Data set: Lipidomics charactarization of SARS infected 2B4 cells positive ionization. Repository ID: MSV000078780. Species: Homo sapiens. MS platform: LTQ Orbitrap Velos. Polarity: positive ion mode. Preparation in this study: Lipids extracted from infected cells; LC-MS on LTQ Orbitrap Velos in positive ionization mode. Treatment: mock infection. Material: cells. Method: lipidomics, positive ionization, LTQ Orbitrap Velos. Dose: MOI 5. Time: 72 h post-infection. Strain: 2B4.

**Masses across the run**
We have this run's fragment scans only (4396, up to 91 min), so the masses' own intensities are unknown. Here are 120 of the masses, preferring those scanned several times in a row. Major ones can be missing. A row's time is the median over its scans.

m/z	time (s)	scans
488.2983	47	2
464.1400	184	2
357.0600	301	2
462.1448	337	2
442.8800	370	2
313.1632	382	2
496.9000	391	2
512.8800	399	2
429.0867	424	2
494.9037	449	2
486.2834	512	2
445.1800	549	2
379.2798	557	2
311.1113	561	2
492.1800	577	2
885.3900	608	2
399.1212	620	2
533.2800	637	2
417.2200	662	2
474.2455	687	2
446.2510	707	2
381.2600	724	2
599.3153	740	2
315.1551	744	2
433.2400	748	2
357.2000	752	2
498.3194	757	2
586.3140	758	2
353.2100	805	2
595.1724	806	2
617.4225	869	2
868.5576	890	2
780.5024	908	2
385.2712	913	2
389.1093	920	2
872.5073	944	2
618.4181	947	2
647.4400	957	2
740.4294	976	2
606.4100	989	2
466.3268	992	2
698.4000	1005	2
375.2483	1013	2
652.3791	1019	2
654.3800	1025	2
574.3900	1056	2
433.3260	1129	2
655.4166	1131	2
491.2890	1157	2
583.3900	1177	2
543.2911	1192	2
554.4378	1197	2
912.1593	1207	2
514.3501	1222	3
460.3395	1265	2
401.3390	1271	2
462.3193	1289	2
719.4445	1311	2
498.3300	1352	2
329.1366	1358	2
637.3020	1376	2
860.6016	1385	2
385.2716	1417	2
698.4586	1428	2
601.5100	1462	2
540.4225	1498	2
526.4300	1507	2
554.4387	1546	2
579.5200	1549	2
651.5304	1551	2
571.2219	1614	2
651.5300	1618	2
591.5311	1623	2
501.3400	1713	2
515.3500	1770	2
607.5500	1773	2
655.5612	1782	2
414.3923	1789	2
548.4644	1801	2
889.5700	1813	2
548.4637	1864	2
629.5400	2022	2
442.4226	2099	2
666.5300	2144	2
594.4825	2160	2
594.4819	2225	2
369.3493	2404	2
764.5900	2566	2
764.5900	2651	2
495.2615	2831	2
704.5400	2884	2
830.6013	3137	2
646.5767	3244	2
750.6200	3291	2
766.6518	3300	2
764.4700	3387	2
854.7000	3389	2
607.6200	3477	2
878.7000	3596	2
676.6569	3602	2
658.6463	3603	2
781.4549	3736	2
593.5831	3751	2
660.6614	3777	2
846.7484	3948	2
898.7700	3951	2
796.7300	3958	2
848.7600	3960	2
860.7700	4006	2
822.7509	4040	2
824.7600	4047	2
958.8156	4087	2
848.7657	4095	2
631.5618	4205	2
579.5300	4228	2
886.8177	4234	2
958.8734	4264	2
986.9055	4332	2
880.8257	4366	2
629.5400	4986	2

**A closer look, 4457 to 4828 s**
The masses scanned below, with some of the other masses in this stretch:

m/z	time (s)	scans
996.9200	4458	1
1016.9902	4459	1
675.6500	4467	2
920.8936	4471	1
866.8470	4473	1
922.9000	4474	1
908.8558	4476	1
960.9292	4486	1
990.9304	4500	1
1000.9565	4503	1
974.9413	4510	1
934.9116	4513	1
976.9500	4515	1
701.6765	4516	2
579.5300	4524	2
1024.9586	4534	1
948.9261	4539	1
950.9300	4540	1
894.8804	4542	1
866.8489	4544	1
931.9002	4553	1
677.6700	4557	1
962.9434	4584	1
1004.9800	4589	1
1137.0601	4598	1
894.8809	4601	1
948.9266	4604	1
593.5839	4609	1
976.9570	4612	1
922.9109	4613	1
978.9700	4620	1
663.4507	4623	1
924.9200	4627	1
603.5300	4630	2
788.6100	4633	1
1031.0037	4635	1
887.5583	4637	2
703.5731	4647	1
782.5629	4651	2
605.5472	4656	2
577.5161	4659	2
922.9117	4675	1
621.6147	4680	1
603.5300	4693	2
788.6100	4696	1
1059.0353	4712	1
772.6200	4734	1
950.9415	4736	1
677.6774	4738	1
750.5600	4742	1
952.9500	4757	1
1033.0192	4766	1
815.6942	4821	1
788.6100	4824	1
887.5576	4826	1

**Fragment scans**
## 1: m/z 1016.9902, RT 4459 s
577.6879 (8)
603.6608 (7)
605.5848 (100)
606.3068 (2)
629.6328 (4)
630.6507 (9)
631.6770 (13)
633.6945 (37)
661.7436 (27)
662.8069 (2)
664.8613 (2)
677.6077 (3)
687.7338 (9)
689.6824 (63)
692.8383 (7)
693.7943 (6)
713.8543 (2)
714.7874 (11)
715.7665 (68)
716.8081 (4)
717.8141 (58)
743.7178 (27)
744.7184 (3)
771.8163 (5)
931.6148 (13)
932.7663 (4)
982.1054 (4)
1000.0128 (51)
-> Tentative composition C66H130NO5+.

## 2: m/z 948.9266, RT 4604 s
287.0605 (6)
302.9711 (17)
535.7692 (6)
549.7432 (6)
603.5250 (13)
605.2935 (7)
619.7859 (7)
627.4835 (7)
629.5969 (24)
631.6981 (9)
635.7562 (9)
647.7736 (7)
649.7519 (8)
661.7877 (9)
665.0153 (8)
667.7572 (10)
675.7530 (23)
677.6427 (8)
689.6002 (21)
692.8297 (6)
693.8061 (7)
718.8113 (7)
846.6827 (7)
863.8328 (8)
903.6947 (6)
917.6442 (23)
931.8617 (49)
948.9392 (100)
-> Tentative composition C61H122NO5+. A better scan would help confirm this.

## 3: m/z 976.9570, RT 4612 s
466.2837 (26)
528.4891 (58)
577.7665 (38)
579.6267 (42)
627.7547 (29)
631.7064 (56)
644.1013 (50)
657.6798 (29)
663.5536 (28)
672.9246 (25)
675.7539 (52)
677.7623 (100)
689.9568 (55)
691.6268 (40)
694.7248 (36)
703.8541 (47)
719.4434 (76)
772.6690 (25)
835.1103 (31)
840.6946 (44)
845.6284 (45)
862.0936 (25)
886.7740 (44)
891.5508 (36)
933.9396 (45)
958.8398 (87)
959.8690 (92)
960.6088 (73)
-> Tentative composition C63H126NO5+. A better scan would help confirm this. Much of the strong signal is not assigned to this ion.

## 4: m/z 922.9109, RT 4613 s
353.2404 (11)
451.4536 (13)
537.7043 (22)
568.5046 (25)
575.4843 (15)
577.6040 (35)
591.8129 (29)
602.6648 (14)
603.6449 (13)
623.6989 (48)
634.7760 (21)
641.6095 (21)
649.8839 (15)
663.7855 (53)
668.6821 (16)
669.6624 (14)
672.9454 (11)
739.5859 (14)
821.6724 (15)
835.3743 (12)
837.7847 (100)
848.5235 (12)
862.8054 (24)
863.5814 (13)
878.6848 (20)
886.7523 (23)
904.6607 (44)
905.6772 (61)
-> Tentative composition C59H120NO5+. A better scan would help confirm this.

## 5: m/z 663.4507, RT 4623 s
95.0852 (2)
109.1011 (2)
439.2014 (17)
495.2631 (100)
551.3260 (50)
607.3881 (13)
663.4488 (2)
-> Likely Tris(2,4-di-tert-butylphenyl)phosphate, CC(C)(C)c1ccc(OP(=O)(Oc2ccc(C(C)(C)C)cc2C(C)(C)C)Oc2ccc(C(C)(C)C)cc2C(C)(C)C)c(C(C)(C)C)c1 or a close isomer (C42H63O4P, [M+H]+). Estimated probability 0.75. Class: Organic phosphoric acids and derivatives.
Ranked candidates for C42H63O4P [M+H]+: Tris(2,4-di-tert-butylphenyl)phosphate, CC(C)(C)c1ccc(OP(=O)(Oc2ccc(C(C)(C)C)cc2C(C)(C)C)Oc2ccc(C(C)(C)C)cc2C(C)(C)C)c(C(C)(C)C)c1: 0.43; tris(3,5-ditert-butylphenyl) phosphate, CC(C)(C)c1cc(OP(=O)(Oc2cc(C(C)(C)C)cc(C(C)(C)C)c2)Oc2cc(C(C)(C)C)cc(C(C)(C)C)c2)cc(C(C)(C)C)c1: 0.04; none of these: 0.53
Annotated peaks: 439.2014 C26H32O4P+; 495.2631 C30H40O4P+; 551.3260 C34H48O4P+; 607.3881 C38H56O4P+ (C4H8 lost); 663.4488 C42H64O4P+ precursor

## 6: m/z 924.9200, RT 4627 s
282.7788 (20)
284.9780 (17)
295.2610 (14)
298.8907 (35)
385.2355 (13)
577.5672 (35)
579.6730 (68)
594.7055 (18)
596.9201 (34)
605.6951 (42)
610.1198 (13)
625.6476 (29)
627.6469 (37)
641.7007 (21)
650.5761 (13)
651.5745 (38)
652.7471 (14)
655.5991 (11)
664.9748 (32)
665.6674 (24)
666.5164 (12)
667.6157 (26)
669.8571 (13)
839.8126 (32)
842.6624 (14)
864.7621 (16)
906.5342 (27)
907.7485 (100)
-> Tentative composition C59H120NO5+. What was isolated is the M+2 isotope of that ion.

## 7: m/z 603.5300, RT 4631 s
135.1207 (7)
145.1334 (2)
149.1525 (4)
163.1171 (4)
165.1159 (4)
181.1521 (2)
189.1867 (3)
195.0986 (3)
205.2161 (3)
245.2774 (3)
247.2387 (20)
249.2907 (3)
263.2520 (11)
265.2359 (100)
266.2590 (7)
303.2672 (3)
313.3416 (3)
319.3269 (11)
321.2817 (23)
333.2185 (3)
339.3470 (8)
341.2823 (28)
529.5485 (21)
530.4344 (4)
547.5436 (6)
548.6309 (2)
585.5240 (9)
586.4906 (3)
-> Ion formula C39H71O4+; adduct and structure open. A better scan would help confirm this. Much of the strong signal is not assigned to this ion.

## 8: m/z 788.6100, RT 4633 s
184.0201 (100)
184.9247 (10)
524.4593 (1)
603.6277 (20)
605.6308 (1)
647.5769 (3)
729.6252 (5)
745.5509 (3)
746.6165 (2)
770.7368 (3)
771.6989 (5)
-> Tentative composition C44H87NO8P+. A better scan would help confirm this.

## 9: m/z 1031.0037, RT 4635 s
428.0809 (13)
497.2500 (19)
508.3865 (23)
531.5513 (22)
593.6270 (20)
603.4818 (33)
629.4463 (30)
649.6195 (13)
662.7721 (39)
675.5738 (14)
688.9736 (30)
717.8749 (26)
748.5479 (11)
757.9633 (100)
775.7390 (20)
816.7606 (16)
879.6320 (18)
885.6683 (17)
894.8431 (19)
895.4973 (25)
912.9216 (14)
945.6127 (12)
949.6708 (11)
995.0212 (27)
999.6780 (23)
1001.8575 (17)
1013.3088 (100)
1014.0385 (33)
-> Tentative composition C67H132NO5+. A better scan would help confirm this.

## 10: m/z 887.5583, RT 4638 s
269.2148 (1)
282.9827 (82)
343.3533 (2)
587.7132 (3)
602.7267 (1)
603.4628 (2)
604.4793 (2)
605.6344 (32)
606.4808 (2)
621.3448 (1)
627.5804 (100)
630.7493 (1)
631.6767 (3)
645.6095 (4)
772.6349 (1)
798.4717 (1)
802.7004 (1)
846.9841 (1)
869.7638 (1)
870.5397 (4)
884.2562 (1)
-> Likely formula C45H85O13P ([M+Na]+, ion C45H85NaO13P+). A better scan would help confirm this. Estimated probability 0.93.

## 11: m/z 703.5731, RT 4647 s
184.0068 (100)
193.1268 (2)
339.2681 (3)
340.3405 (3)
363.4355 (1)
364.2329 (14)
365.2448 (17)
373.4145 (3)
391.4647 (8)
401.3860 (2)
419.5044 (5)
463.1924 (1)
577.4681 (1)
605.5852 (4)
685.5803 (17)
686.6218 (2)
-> Tentative composition C39H80N2O6P+. A better scan would help confirm this.

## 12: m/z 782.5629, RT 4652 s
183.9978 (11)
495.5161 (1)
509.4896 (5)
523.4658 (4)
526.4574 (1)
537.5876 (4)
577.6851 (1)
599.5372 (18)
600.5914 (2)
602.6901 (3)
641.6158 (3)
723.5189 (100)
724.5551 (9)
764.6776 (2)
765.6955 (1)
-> Tentative composition C42H82NNaO8P+. A better scan would help confirm this.

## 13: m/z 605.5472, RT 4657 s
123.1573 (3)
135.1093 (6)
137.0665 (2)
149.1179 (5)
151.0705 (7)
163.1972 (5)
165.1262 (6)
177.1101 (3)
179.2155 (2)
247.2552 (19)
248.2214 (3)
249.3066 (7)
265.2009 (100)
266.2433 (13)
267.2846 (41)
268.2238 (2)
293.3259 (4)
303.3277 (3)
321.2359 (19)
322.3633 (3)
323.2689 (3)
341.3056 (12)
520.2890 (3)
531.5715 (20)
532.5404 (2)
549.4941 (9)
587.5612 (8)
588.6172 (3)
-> Ion formula C39H73O4+; adduct and structure open. A better scan would help confirm this.

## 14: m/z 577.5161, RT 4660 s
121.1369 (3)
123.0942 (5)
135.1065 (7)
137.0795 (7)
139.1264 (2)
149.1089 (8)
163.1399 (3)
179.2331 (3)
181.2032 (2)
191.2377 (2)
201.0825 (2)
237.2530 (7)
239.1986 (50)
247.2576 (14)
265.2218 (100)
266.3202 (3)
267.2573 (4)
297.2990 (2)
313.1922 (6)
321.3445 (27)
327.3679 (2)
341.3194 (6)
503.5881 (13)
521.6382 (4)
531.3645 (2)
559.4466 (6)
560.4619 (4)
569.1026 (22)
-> Tentative composition C37H69O4+. A better scan would help confirm this.

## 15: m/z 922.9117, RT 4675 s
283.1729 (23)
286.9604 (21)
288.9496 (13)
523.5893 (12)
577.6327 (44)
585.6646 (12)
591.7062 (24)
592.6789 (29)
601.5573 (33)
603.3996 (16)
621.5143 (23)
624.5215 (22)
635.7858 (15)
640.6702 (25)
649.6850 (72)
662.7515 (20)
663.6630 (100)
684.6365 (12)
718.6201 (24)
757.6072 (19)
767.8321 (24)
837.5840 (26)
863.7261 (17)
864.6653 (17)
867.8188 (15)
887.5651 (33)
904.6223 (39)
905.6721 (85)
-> Tentative composition C59H120NO5+.

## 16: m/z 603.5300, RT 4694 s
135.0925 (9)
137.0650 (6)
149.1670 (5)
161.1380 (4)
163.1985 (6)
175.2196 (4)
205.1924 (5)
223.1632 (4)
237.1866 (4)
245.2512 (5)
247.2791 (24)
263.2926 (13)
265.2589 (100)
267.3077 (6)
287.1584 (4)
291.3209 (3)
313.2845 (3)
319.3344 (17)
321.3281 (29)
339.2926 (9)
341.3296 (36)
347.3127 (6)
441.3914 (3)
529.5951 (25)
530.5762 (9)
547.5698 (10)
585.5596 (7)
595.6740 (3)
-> Ion formula C39H71O4+; adduct and structure open. A better scan would help confirm this. Much of the strong signal is not assigned to this ion.

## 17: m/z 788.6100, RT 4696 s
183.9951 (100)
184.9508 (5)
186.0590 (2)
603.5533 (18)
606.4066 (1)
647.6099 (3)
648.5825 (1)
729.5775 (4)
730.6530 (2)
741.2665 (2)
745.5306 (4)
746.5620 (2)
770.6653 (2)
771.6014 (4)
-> Tentative composition C44H87NO8P+. A better scan would help confirm this.

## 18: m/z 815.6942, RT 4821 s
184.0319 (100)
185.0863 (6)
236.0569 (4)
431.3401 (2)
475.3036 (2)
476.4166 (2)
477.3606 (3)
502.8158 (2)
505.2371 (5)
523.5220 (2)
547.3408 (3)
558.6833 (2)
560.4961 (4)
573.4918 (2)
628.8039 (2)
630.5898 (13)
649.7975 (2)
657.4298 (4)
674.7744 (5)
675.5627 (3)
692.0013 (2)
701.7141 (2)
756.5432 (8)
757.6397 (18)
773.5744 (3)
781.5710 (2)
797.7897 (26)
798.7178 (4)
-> Tentative composition C47H96N2O6P+. A better scan would help confirm this.

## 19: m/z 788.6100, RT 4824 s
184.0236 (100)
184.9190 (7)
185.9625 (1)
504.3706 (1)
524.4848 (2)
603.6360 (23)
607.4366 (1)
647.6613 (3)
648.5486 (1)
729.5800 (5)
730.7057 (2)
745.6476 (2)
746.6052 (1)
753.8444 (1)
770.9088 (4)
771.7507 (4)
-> Tentative composition C44H87NO8P+. A better scan would help confirm this. Estimated probability 0.68.
Annotated peaks: 184.0236 C7H6NO5+

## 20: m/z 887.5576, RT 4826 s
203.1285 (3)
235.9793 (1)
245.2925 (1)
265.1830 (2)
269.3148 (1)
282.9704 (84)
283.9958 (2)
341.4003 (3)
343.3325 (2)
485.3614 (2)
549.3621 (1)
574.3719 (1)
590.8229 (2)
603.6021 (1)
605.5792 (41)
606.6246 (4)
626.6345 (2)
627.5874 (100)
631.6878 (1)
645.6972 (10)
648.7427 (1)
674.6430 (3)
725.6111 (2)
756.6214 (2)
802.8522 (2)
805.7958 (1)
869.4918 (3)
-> A weak lead: PI 38:4, C47H83O13P, [M+H]+. A better scan would help confirm this. Estimated probability 0.64.
Annotated peaks: 627.5874 C39H79O5+

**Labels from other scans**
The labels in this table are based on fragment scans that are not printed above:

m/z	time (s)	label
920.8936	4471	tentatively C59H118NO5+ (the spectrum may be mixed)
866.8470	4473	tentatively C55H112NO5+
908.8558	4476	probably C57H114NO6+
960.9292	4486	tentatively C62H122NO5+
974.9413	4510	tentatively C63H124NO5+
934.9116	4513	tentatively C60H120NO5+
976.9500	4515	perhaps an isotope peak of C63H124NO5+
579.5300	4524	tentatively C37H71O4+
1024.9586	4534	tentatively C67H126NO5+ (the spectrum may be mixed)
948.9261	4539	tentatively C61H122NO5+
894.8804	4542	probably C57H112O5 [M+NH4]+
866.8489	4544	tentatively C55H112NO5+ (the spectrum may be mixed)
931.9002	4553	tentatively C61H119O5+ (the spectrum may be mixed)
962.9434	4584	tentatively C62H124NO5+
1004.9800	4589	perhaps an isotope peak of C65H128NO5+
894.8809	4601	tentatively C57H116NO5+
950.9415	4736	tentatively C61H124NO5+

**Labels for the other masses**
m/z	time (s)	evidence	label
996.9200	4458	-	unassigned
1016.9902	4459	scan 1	tentatively C66H130NO5+
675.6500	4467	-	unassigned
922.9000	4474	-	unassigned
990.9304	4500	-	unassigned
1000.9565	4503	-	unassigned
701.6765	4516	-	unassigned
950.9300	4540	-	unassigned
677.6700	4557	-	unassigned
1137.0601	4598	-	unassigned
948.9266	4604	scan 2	tentatively C61H122NO5+
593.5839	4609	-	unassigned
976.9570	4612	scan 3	tentatively C63H126NO5+ (the spectrum may be mixed)
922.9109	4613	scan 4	tentatively C59H120NO5+
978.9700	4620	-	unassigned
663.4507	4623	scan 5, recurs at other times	likely Tris(2,4-di-tert-butylphenyl)phosphate or an isomer, C42H63O4P [M+H]+, usually a lab contaminant (perhaps background, or a peak's tail)
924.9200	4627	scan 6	perhaps an isotope peak of C59H120NO5+
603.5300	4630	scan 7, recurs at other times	probably C39H71O4+ (the spectrum may be mixed) (perhaps background, or a peak's tail)
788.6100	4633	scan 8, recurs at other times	tentatively C44H87NO8P+ (perhaps background, or a peak's tail)
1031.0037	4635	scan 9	tentatively C67H132NO5+
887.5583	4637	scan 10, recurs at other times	probably C45H85O13P [M+Na]+ (perhaps background, or a peak's tail)
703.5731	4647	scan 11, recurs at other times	tentatively C39H80N2O6P+ (perhaps background, or a peak's tail)
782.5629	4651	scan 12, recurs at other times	tentatively C42H82NNaO8P+ (perhaps background, or a peak's tail)
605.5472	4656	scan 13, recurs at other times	probably C39H73O4+ (perhaps background, or a peak's tail)
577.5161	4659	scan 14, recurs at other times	tentatively C37H69O4+ (perhaps background, or a peak's tail)
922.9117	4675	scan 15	tentatively C59H120NO5+
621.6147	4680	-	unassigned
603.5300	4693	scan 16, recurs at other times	probably C39H71O4+ (the spectrum may be mixed) (perhaps background, or a peak's tail)
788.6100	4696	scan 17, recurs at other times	tentatively C44H87NO8P+ (perhaps background, or a peak's tail)
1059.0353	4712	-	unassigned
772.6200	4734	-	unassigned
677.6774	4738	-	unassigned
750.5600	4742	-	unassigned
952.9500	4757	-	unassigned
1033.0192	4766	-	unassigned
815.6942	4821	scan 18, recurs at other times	tentatively C47H96N2O6P+ (perhaps background, or a peak's tail)
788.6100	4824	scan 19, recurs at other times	tentatively C44H87NO8P+ (perhaps background, or a peak's tail)
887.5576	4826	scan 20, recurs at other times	tentatively PI 38:4, C47H83O13P [M+H]+ (perhaps background, or a peak's tail)